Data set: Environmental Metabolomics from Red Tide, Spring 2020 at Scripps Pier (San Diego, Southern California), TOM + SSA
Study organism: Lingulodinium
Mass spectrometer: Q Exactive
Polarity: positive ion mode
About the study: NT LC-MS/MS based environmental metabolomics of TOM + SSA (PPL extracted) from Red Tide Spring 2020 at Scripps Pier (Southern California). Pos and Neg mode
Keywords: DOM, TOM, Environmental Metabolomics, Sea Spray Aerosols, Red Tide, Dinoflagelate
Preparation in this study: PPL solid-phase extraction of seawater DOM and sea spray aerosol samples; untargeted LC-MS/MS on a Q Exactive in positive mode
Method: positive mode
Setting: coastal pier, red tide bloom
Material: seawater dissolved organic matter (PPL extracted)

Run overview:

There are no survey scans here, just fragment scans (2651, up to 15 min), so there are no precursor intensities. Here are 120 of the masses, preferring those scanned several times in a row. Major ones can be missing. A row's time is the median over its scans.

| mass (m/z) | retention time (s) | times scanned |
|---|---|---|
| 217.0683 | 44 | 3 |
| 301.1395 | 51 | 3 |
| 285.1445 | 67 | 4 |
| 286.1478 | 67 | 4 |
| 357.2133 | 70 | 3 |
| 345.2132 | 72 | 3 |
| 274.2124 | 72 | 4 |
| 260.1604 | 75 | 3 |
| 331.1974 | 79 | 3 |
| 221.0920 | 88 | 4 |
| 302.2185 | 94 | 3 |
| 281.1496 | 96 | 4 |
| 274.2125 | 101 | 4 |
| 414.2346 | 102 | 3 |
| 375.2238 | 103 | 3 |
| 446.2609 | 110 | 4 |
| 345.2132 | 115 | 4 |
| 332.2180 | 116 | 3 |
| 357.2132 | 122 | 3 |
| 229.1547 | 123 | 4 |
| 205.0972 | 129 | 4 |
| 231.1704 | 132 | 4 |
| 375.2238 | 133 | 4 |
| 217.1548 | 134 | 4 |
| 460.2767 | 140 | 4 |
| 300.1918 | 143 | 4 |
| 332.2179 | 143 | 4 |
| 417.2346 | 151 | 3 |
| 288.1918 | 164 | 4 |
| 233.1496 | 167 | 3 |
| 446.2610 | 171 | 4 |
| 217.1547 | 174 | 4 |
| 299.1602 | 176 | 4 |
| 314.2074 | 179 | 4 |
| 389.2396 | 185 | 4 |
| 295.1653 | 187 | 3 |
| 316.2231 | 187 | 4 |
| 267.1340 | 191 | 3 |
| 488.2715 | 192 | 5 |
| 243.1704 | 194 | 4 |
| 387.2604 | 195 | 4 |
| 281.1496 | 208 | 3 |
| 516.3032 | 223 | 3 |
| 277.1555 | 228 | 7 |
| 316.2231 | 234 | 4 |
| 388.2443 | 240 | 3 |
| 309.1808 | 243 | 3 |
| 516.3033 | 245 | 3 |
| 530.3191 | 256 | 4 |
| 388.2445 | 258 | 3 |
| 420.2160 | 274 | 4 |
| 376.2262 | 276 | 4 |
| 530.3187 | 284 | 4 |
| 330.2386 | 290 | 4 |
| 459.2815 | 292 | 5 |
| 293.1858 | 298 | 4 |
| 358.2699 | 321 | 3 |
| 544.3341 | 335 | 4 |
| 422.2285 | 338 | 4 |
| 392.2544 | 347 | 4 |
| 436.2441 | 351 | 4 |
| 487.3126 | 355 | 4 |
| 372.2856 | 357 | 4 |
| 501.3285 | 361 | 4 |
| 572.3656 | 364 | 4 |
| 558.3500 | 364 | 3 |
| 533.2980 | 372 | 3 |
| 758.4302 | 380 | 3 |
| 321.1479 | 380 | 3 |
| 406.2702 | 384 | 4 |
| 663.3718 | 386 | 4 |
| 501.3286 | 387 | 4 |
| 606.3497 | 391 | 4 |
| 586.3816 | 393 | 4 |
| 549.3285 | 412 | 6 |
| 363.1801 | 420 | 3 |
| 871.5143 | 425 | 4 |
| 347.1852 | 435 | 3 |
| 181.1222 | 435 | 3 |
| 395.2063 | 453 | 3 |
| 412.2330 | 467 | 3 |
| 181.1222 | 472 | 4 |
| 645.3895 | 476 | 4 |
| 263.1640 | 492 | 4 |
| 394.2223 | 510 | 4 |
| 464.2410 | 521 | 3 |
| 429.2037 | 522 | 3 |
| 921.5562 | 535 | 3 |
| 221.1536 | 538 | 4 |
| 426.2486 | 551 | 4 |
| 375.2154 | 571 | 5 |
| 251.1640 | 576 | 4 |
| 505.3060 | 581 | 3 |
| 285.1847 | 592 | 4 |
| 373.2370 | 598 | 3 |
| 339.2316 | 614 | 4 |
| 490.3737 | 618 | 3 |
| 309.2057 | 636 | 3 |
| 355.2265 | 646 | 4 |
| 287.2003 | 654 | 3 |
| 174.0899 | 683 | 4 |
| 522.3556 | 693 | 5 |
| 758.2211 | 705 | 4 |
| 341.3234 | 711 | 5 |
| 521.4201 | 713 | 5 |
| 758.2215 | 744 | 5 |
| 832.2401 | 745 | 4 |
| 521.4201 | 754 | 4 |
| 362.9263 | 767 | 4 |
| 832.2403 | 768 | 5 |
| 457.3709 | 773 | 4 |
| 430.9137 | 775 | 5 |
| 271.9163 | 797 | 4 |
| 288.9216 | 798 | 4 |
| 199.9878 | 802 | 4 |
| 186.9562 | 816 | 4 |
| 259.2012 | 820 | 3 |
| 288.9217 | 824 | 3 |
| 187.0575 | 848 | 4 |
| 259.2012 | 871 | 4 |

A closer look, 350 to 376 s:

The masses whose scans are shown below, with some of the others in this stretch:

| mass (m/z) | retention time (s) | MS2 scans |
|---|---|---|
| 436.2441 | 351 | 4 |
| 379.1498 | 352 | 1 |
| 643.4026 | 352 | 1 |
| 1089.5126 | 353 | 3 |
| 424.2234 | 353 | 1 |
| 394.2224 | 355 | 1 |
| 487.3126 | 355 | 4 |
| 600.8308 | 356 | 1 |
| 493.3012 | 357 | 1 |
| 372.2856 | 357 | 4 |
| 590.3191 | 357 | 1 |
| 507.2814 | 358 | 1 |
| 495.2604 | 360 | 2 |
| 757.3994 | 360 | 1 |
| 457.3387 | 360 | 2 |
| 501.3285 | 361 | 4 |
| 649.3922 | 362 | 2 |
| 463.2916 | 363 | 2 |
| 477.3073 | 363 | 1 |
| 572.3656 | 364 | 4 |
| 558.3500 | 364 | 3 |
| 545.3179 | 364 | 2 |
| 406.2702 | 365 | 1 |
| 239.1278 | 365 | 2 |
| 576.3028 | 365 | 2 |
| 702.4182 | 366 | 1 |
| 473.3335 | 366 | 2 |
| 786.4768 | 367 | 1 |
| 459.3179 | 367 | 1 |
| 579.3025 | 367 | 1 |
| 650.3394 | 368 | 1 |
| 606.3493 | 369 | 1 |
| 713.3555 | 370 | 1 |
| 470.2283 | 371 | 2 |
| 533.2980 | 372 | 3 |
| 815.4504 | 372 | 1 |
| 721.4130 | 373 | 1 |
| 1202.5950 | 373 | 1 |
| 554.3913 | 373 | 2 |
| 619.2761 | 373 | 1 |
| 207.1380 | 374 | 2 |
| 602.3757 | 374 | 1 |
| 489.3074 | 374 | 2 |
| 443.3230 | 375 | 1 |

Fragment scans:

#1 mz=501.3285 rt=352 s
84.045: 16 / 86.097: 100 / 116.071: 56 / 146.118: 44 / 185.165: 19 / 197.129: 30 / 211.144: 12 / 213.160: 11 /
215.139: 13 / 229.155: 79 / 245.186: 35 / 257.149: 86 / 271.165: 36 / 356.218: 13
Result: Likely formula C24H44N4O7 ([M+H]+, ion C24H45N4O7+). Confidence 0.82.
Peak assignments: 84.045 C4H6NO+; 86.097 C5H12N+; 116.071 C5H10NO2+; 146.118 C7H16NO2+; 185.165 C10H21N2O+; 197.129 C10H17N2O2+; 211.144 C11H19N2O2+; 213.160 C11H21N2O2+; 215.139 C10H19N2O3+; 229.155 C11H21N2O3+; 245.186 C12H25N2O3+; 257.149 C12H21N2O4+; 271.165 C13H23N2O4+; 356.218 C17H30N3O5+ (C7H15NO2 lost)

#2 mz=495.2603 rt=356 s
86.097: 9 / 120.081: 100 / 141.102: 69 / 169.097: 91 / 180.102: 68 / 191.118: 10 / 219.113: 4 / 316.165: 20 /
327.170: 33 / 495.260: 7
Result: Likely formula C27H34N4O5 ([M+H]+, ion C27H35N4O5+). Confidence 1.00. Class: Polypeptides.
Peak assignments: 86.097 C5H12N+; 141.102 C7H13N2O+; 169.097 C8H13N2O2+; 180.102 C10H14NO2+; 191.118 C11H15N2O+; 219.113 C12H15N2O2+; 316.165 C17H22N3O3+ (C10H13NO2 lost); 327.170 C19H23N2O3+ (C8H12N2O2 lost); 495.260 precursor
Chance of each structure for C27H34N4O5 [M+H]+: 0.16 COC(=O)C(Cc1ccccc1)NC(=O)C(Cc1ccccc1)NC(=O)C(C)NC(=O)C1CCCN1 (in silico); 0.84 not listed

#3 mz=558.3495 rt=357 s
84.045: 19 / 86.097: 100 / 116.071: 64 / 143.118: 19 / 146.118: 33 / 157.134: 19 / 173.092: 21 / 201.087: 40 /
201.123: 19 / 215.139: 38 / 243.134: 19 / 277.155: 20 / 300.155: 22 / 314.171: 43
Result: Likely formula C26H47N5O8 ([M+H]+, ion C26H48N5O8+). Confidence 0.81.
Peak assignments: 84.045 C4H6NO+; 86.097 C5H12N+; 116.071 C5H10NO2+; 143.118 C7H15N2O+; 146.118 C7H16NO2+; 157.134 C8H17N2O+; 173.092 C7H13N2O3+; 201.087 C8H13N2O4+; 201.123 C9H17N2O3+; 215.139 C10H19N2O3+; 243.134 C11H19N2O4+; 277.155 C15H21N2O3+; 300.155 C13H22N3O5+; 314.171 C14H24N3O5+

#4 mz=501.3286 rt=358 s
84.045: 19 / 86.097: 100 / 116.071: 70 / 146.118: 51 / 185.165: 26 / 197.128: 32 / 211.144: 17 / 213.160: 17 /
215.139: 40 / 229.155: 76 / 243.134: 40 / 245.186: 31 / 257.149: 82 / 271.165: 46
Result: Likely formula C24H44N4O7 ([M+H]+, ion C24H45N4O7+). Confidence 0.82.
Peak assignments: 84.045 C4H6NO+; 86.097 C5H12N+; 116.071 C5H10NO2+; 146.118 C7H16NO2+; 185.165 C10H21N2O+; 197.128 C10H17N2O2+; 211.144 C11H19N2O2+; 213.160 C11H21N2O2+; 215.139 C10H19N2O3+; 229.155 C11H21N2O3+; 243.134 C11H19N2O4+; 245.186 C12H25N2O3+; 257.149 C12H21N2O4+; 271.165 C13H23N2O4+

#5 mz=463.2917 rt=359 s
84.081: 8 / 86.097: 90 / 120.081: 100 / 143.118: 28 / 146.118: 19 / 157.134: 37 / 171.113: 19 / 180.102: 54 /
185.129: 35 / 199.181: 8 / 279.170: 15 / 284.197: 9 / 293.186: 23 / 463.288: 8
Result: Likely formula C24H38N4O5 ([M+H]+, ion C24H39N4O5+). Confidence 0.87. Class: Polypeptides.
Peak assignments: 84.081 C5H10N+; 86.097 C5H12N+; 143.118 C7H15N2O+; 146.118 C7H16NO2+; 157.134 C8H17N2O+; 171.113 C8H15N2O2+; 180.102 C10H14NO2+; 185.129 C9H17N2O2+; 199.181 C11H23N2O+; 279.170 C15H23N2O3+ (C9H16N2O2 lost); 284.197 C14H26N3O3+ (C10H13NO2 lost); 293.186 C16H25N2O3+ (C8H14N2O2 lost); 463.288 precursor

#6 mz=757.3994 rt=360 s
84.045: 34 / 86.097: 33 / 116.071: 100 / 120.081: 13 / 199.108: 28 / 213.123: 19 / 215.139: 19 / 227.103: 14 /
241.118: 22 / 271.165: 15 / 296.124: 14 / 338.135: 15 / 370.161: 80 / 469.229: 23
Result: By mass alone: 116.071 C5H10NO2+, 86.097 C5H12N+. Possible markers: 86.097 (leucine or isoleucine immonium).

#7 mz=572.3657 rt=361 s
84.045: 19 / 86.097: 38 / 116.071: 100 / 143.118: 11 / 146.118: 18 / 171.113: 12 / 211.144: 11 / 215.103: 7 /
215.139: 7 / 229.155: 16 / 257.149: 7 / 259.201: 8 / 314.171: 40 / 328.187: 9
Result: Likely formula C27H49N5O8 ([M+H]+, ion C27H50N5O8+). Confidence 0.82.
Peak assignments: 84.045 C4H6NO+; 86.097 C5H12N+; 116.071 C5H10NO2+; 143.118 C7H15N2O+; 146.118 C7H16NO2+; 171.113 C8H15N2O2+; 211.144 C11H19N2O2+; 215.103 C9H15N2O4+; 215.139 C10H19N2O3+; 229.155 C11H21N2O3+; 257.149 C12H21N2O4+; 259.201 C13H27N2O3+; 314.171 C14H24N3O5+; 328.187 C15H26N3O5+

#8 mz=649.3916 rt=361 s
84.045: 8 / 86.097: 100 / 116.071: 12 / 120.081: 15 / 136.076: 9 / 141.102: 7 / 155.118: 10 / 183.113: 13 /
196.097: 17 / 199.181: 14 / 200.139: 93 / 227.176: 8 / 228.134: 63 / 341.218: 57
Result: Likely formula C32H52N6O8 ([M+H]+, ion C32H53N6O8+). Confidence 0.98.
Peak assignments: 84.045 C4H6NO+; 86.097 C5H12N+; 116.071 C5H10NO2+; 136.076 C8H10NO+; 141.102 C7H13N2O+; 155.118 C8H15N2O+; 183.113 C9H15N2O2+; 196.097 C10H14NO3+; 199.181 C11H23N2O+; 200.139 C9H18N3O2+; 227.176 C12H23N2O2+; 228.134 C10H18N3O3+; 341.218 C16H29N4O4+

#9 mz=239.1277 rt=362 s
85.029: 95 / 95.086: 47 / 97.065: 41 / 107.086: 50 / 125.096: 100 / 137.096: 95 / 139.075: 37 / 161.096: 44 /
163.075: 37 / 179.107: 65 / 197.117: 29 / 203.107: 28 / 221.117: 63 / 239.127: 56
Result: Likely formula C13H18O4 ([M+H]+, ion C13H19O4+). Confidence 0.96.
Peak assignments: 85.029 C4H5O2+ (C9H14O2 lost); 95.086 C7H11+ (C6H8O4 lost); 97.065 C6H9O+ (C7H10O3 lost); 107.086 C8H11+ (C5H8O4 lost); 125.096 C8H13O+ (C5H6O3 lost); 137.096 C9H13O+ (C4H6O3 lost); 139.075 C8H11O2+ (C5H8O2 lost); 161.096 C11H13O+ (C2H6O3 lost); 163.075 C10H11O2+ (C3H8O2 lost); 179.107 C11H15O2+ (C2H4O2 lost); 197.117 C11H17O3+ (C2H2O lost); 203.107 C13H15O2+ (2 H2O lost); 221.117 C13H17O3+ (H2O lost); 239.127 precursor

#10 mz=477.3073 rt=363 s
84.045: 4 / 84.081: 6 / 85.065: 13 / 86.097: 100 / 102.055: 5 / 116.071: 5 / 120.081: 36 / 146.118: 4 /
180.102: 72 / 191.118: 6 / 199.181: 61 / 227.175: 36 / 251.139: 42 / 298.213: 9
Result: Likely formula C25H40N4O5 ([M+H]+, ion C25H41N4O5+). Confidence 0.98. Class: Polypeptides.
Peak assignments: 84.045 C4H6NO+; 84.081 C5H10N+; 85.065 C5H9O+; 86.097 C5H12N+; 102.055 C4H8NO2+; 116.071 C5H10NO2+; 146.118 C7H16NO2+; 180.102 C10H14NO2+; 191.118 C11H15N2O+; 199.181 C11H23N2O+; 227.175 C12H23N2O2+; 251.139 C13H19N2O3+; 298.213 C15H28N3O3+ (C10H13NO2 lost)

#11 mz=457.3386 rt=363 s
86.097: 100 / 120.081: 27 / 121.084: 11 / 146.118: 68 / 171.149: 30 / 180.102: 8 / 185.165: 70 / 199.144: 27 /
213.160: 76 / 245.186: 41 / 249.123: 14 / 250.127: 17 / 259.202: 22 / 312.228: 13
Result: Likely formula C23H44N4O5 ([M+H]+, ion C23H45N4O5+). Confidence 0.97.
Peak assignments: 86.097 C5H12N+; 146.118 C7H16NO2+; 171.149 C9H19N2O+; 180.102 C10H14NO2+; 185.165 C10H21N2O+; 199.144 C10H19N2O2+; 213.160 C11H21N2O2+; 245.186 C12H25N2O3+; 249.123 C13H17N2O3+; 259.202 C13H27N2O3+ (C10H18N2O2 lost); 312.228 C16H30N3O3+ (C7H15NO2 lost)

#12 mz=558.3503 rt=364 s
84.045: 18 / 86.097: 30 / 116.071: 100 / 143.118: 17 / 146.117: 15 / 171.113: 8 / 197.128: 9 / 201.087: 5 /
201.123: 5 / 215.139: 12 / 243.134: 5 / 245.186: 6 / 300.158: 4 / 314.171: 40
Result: Likely formula C26H47N5O8 ([M+H]+, ion C26H48N5O8+). Confidence 0.82.
Peak assignments: 84.045 C4H6NO+; 86.097 C5H12N+; 116.071 C5H10NO2+; 143.118 C7H15N2O+; 146.117 C7H16NO2+; 171.113 C8H15N2O2+; 197.128 C10H17N2O2+; 201.087 C8H13N2O4+; 201.123 C9H17N2O3+; 215.139 C10H19N2O3+; 243.134 C11H19N2O4+; 245.186 C12H25N2O3+; 314.171 C14H24N3O5+

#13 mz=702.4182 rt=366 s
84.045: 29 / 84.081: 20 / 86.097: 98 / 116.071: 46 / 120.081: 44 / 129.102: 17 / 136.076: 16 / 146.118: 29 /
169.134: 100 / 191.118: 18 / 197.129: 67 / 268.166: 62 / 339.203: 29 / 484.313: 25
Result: By mass alone: 169.134 C9H17N2O+, 146.118 C7H16NO2+, 136.076 C8H10NO+, 116.071 C5H10NO2+, 86.097 C5H12N+. Possible markers: 136.076 (tyrosine immonium), 86.097 (leucine or isoleucine immonium).

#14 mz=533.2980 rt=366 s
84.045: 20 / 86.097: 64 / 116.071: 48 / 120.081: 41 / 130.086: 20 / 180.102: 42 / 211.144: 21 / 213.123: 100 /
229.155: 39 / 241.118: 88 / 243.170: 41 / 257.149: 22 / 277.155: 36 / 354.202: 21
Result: By mass alone: 130.086 C6H12NO2+, 116.071 C5H10NO2+, 86.097 C5H12N+, 84.045 C4H6NO+. Possible markers: 86.097 (leucine or isoleucine immonium), 84.045 (glutamate or glutamine fragment). Tentative formulas, best first: C25H46N2O8P+ 0.16.

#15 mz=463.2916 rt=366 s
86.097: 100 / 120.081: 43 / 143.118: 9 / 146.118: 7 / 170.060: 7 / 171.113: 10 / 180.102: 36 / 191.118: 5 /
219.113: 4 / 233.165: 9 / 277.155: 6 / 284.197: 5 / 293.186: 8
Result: Likely formula C24H38N4O5 ([M+H]+, ion C24H39N4O5+). Confidence 0.91. Class: Polypeptides.
Peak assignments: 86.097 C5H12N+; 143.118 C7H15N2O+; 146.118 C7H16NO2+; 170.060 C11H8NO+; 171.113 C8H15N2O2+; 180.102 C10H14NO2+; 191.118 C11H15N2O+; 219.113 C12H15N2O2+; 233.165 C14H21N2O+; 277.155 C15H21N2O3+ (C9H18N2O2 lost); 284.197 C14H26N3O3+ (C10H13NO2 lost); 293.186 C16H25N2O3+ (C8H14N2O2 lost)

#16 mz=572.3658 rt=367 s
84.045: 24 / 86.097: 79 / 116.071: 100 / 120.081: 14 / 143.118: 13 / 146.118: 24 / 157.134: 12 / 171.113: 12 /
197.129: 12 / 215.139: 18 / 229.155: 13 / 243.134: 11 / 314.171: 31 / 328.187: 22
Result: Likely formula C27H49N5O8 ([M+H]+, ion C27H50N5O8+). Confidence 0.82.
Peak assignments: 84.045 C4H6NO+; 86.097 C5H12N+; 116.071 C5H10NO2+; 143.118 C7H15N2O+; 146.118 C7H16NO2+; 157.134 C8H17N2O+; 171.113 C8H15N2O2+; 197.129 C10H17N2O2+; 215.139 C10H19N2O3+; 229.155 C11H21N2O3+; 243.134 C11H19N2O4+; 314.171 C14H24N3O5+; 328.187 C15H26N3O5+

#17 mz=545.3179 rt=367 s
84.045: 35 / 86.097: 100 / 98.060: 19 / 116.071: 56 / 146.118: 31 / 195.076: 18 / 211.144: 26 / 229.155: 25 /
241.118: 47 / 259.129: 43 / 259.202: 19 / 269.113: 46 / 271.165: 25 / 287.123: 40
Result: Likely formula C25H44N4O9 ([M+H]+, ion C25H45N4O9+). Confidence 0.95. Class: Polypeptides.
Peak assignments: 84.045 C4H6NO+; 86.097 C5H12N+; 98.060 C5H8NO+; 116.071 C5H10NO2+; 146.118 C7H16NO2+; 195.076 C9H11N2O3+; 211.144 C11H19N2O2+; 229.155 C11H21N2O3+; 241.118 C11H17N2O4+; 259.129 C11H19N2O5+; 259.202 C13H27N2O3+; 269.113 C12H17N2O5+; 271.165 C13H23N2O4+; 287.123 C12H19N2O6+
Chance of each structure for C25H44N4O9 [M+H]+: 0.11 COC(=O)CCC(N)C(=O)NC(CCC(=O)OC)C(=O)NC(CC(C)C)C(=O)NC(CC(C)C)C(=O)OC (in silico); 0.89 not listed

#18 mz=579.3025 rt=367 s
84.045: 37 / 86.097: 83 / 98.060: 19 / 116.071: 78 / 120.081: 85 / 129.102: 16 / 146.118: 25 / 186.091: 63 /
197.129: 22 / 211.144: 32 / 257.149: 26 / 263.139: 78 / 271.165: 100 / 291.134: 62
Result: Likely formula C28H42N4O9 ([M+H]+, ion C28H43N4O9+). Confidence 0.99. Class: Polypeptides.
Peak assignments: 84.045 C4H6NO+; 86.097 C5H12N+; 98.060 C5H8NO+; 116.071 C5H10NO2+; 146.118 C7H16NO2+; 186.091 C12H12NO+; 197.129 C10H17N2O2+; 211.144 C11H19N2O2+; 257.149 C12H21N2O4+; 263.139 C14H19N2O3+; 271.165 C13H23N2O4+; 291.134 C15H19N2O4+

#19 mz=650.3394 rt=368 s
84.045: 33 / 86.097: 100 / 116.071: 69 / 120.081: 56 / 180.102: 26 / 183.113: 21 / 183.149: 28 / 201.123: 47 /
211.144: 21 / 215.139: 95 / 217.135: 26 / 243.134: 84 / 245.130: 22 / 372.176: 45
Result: By mass alone: 116.071 C5H10NO2+, 86.097 C5H12N+. Possible markers: 86.097 (leucine or isoleucine immonium).

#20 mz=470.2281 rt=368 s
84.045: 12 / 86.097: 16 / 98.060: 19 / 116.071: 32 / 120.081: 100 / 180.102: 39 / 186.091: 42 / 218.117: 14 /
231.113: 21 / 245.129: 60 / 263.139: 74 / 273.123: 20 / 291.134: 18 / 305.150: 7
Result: Likely formula C25H31N3O6 ([M+H]+, ion C25H32N3O6+). Confidence 0.99.
Peak assignments: 84.045 C4H6NO+; 86.097 C5H12N+; 98.060 C5H8NO+; 116.071 C5H10NO2+; 180.102 C10H14NO2+; 186.091 C12H12NO+; 218.117 C13H16NO2+; 231.113 C13H15N2O2+; 245.129 C14H17N2O2+; 263.139 C14H19N2O3+; 273.123 C15H17N2O3+ (C10H15NO3 lost); 291.134 C15H19N2O4+ (C10H13NO2 lost); 305.150 C16H21N2O4+ (C9H11NO2 lost)
Chance of each structure for C25H31N3O6 [M+H]+: 0.12 COC(=O)CCC(N)C(=O)NC(Cc1ccccc1)C(=O)NC(Cc1ccccc1)C(=O)OC (in silico); 0.88 not listed

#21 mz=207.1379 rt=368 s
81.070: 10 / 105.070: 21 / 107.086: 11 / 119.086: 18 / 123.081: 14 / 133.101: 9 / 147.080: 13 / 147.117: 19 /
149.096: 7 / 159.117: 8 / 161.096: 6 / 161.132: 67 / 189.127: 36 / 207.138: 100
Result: Ion formula C13H19O2+; adduct and structure open. Confidence 1.00.
Peak assignments: 81.070 C6H9+ (C7H10O2 lost); 105.070 C8H9+ (C5H10O2 lost); 107.086 C8H11+ (C5H8O2 lost); 119.086 C9H11+ (C4H8O2 lost); 123.081 C8H11O+ (C5H8O lost); 133.101 C10H13+ (C3H6O2 lost); 147.080 C10H11O+ (C3H8O lost); 147.117 C11H15+ (C2H4O2 lost); 149.096 C10H13O+ (C3H6O lost); 159.117 C12H15+ (CH4O2 lost); 161.096 C11H13O+ (C2H6O lost); 161.132 C12H17+ (CH2O2 lost); 189.127 C13H17O+ (H2O lost); 207.138 precursor

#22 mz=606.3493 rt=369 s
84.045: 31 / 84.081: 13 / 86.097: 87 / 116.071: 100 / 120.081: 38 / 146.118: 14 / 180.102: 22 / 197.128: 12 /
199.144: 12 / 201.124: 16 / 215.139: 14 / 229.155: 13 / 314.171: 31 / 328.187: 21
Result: Likely formula C30H47N5O8 ([M+H]+, ion C30H48N5O8+). Confidence 0.94. Class: Polypeptides.
Peak assignments: 84.045 C4H6NO+; 84.081 C5H10N+; 86.097 C5H12N+; 116.071 C5H10NO2+; 146.118 C7H16NO2+; 180.102 C10H14NO2+; 197.128 C10H17N2O2+; 199.144 C10H19N2O2+; 201.124 C9H17N2O3+; 215.139 C10H19N2O3+; 229.155 C11H21N2O3+; 314.171 C14H24N3O5+; 328.187 C15H26N3O5+

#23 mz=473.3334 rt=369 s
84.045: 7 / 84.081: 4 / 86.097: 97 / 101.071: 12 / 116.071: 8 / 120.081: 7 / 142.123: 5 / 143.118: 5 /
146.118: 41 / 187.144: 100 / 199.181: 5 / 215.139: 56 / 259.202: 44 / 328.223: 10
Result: Likely formula C23H44N4O6 ([M+H]+, ion C23H45N4O6+). Confidence 0.99.
Peak assignments: 84.045 C4H6NO+; 84.081 C5H10N+; 86.097 C5H12N+; 101.071 C4H9N2O+; 116.071 C5H10NO2+; 142.123 C8H16NO+; 143.118 C7H15N2O+; 146.118 C7H16NO2+; 187.144 C9H19N2O2+; 199.181 C11H23N2O+; 215.139 C10H19N2O3+; 259.202 C13H27N2O3+; 328.223 C16H30N3O4+ (C7H15NO2 lost)
Chance of each structure for C23H44N4O6 [M+H]+: 0.10 COC(=O)C(CC(C)C)NC(=O)C(CC(C)C)NC(=O)C(CC(C)C)NC(=O)C(N)C(C)O (in silico); 0.90 not listed

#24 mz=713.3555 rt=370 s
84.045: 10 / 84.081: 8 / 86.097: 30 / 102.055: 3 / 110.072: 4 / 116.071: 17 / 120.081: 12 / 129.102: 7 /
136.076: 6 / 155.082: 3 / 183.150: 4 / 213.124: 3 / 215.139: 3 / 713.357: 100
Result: By mass alone: 155.082 C7H11N2O2+, 136.076 C8H10NO+, 116.071 C5H10NO2+, 110.072 C5H8N3+, 102.055 C4H8NO2+. Possible markers: 136.076 (tyrosine immonium).

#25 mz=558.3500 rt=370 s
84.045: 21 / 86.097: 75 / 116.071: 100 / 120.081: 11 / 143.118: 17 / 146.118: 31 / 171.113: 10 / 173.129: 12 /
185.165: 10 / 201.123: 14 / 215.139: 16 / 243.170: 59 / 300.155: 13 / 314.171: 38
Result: Likely formula C26H47N5O8 ([M+H]+, ion C26H48N5O8+). Confidence 0.82.
Peak assignments: 84.045 C4H6NO+; 86.097 C5H12N+; 116.071 C5H10NO2+; 143.118 C7H15N2O+; 146.118 C7H16NO2+; 171.113 C8H15N2O2+; 173.129 C8H17N2O2+; 185.165 C10H21N2O+; 201.123 C9H17N2O3+; 215.139 C10H19N2O3+; 243.170 C12H23N2O3+; 300.155 C13H22N3O5+; 314.171 C14H24N3O5+

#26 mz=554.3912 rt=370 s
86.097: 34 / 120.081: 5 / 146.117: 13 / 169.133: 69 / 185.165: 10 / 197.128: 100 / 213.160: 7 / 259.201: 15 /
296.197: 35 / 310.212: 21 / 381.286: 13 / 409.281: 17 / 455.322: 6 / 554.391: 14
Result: Likely formula C28H51N5O6 ([M+H]+, ion C28H52N5O6+). Confidence 0.98.
Peak assignments: 86.097 C5H12N+; 146.117 C7H16NO2+; 169.133 C9H17N2O+; 185.165 C10H21N2O+; 197.128 C10H17N2O2+; 213.160 C11H21N2O2+; 259.201 C13H27N2O3+; 296.197 C15H26N3O3+; 310.212 C16H28N3O3+; 381.286 C20H37N4O3+ (C8H15NO3 lost); 409.281 C21H37N4O4+ (C7H15NO2 lost); 455.322 C23H43N4O5+ (C5H9NO lost); 554.391 precursor

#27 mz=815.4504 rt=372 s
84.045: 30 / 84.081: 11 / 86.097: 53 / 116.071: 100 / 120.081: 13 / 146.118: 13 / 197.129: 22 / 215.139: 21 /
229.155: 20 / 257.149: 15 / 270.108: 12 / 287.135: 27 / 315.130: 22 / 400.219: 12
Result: By mass alone: 146.118 C7H16NO2+, 116.071 C5H10NO2+, 86.097 C5H12N+. Possible markers: 86.097 (leucine or isoleucine immonium).

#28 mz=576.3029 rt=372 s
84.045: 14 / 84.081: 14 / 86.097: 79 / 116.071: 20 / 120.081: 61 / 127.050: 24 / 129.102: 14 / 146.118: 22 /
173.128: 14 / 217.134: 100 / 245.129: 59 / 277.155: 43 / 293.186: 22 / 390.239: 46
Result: Ion formula probably C28H42N5O8+. Confidence 0.59.
Peak assignments: 84.045 C4H6NO+; 84.081 C5H10N+; 86.097 C5H12N+; 116.071 C5H10NO2+; 127.050 C5H7N2O2+; 146.118 C7H16NO2+; 173.128 C8H17N2O2+; 217.134 C13H17N2O+; 245.129 C14H17N2O2+; 277.155 C15H21N2O3+; 293.186 C16H25N2O3+; 390.239 C21H32N3O4+ (C7H10N2O4 lost)

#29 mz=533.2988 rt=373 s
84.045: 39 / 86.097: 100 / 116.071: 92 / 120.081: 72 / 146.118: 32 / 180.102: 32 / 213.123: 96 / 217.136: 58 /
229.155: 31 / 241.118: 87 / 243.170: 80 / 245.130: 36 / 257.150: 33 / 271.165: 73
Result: By mass alone: 146.118 C7H16NO2+, 116.071 C5H10NO2+, 86.097 C5H12N+. Possible markers: 86.097 (leucine or isoleucine immonium).

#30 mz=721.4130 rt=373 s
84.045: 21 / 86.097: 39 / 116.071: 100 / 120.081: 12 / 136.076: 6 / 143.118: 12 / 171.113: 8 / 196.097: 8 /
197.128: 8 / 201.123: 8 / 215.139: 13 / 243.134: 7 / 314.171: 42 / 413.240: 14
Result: Ion formula probably C35H57N6O10+. Confidence 0.53.
Peak assignments: 84.045 C4H6NO+; 86.097 C5H12N+; 116.071 C5H10NO2+; 136.076 C8H10NO+; 143.118 C7H15N2O+; 171.113 C8H15N2O2+; 196.097 C10H14NO3+; 197.128 C10H17N2O2+; 201.123 C9H17N2O3+; 215.139 C10H19N2O3+; 243.134 C11H19N2O4+; 314.171 C14H24N3O5+

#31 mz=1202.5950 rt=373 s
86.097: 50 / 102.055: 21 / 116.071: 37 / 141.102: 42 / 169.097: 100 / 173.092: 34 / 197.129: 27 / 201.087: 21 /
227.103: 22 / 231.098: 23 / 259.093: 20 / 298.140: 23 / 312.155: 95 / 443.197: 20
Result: By mass alone: 173.092 C7H13N2O3+, 169.097 C8H13N2O2+, 141.102 C7H13N2O+, 116.071 C5H10NO2+, 102.055 C4H8NO2+.

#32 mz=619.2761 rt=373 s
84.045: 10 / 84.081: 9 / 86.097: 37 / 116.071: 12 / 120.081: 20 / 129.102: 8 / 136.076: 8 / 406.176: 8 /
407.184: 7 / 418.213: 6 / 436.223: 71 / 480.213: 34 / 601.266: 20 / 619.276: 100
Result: Likely formula C33H38N4O8 ([M+H]+, ion C33H39N4O8+). Confidence 0.96. Class: Tetrapyrroles and derivatives.
Peak assignments: 84.045 C4H6NO+; 84.081 C5H10N+; 86.097 C5H12N+; 116.071 C5H10NO2+; 136.076 C8H10NO+; 406.176 C23H24N3O4+; 418.213 C25H28N3O3+; 436.223 C25H30N3O4+ (C8H9NO4 lost); 480.213 C26H30N3O6+ (C7H9NO2 lost); 601.266 C33H37N4O7+ (H2O lost); 619.276 precursor

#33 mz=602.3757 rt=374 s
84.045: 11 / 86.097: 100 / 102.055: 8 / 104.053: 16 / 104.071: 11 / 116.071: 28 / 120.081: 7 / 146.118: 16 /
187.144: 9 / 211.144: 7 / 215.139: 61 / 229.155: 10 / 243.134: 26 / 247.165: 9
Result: Likely formula C28H51N5O9 ([M+H]+, ion C28H52N5O9+). Confidence 0.86.
Peak assignments: 84.045 C4H6NO+; 86.097 C5H12N+; 102.055 C4H8NO2+; 104.071 C4H10NO2+; 116.071 C5H10NO2+; 146.118 C7H16NO2+; 187.144 C9H19N2O2+; 211.144 C11H19N2O2+; 215.139 C10H19N2O3+; 229.155 C11H21N2O3+; 243.134 C11H19N2O4+; 247.165 C11H23N2O4+

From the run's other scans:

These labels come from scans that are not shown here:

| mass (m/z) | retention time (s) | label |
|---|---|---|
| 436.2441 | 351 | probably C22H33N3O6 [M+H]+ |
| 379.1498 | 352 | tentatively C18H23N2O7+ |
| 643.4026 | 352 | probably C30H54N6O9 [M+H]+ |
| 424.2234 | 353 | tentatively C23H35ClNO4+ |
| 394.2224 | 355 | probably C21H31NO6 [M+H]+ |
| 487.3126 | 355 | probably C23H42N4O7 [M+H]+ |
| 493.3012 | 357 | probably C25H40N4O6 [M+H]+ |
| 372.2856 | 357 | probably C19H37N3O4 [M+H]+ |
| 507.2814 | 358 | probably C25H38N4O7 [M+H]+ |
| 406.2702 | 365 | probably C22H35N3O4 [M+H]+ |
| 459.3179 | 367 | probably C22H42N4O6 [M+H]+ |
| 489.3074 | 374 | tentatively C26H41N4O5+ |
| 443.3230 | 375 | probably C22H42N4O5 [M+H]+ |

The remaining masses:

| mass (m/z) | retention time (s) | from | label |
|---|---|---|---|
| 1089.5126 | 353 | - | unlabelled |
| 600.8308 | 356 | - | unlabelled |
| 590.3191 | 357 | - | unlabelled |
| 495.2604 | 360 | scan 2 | probably C27H34N4O5 [M+H]+ |
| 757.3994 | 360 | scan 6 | unlabelled |
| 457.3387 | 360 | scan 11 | probably C23H44N4O5 [M+H]+ |
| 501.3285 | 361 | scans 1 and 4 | probably C24H44N4O7 [M+H]+ |
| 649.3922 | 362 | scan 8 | probably C32H52N6O8 [M+H]+ |
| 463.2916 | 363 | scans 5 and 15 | probably C24H38N4O5 [M+H]+ |
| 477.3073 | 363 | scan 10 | probably C25H40N4O5 [M+H]+ |
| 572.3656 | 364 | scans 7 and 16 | probably C27H49N5O8 [M+H]+ |
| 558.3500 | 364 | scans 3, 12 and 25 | probably C26H47N5O8 [M+H]+ |
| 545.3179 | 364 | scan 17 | probably C25H44N4O9 [M+H]+ |
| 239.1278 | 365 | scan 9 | probably C13H18O4 [M+H]+ |
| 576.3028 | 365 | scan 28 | tentatively C28H42N5O8+ |
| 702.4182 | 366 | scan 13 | unlabelled |
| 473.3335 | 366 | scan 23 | probably C23H44N4O6 [M+H]+ |
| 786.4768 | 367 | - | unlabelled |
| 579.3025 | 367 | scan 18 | probably C28H42N4O9 [M+H]+ |
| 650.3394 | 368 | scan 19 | unlabelled |
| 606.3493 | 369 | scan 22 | probably C30H47N5O8 [M+H]+ |
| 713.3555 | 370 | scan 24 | unlabelled |
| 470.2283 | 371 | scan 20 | probably C25H31N3O6 [M+H]+ |
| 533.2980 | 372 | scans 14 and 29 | unlabelled |
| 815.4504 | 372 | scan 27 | unlabelled |
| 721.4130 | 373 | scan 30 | tentatively C35H57N6O10+ |
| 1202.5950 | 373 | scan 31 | unlabelled |
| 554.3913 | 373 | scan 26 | probably C28H51N5O6 [M+H]+ |
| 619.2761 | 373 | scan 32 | probably C33H38N4O8 [M+H]+ |
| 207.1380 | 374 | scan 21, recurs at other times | C13H19O2+ (perhaps background, or a peak's tail) |
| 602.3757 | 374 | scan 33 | probably C28H51N5O9 [M+H]+ |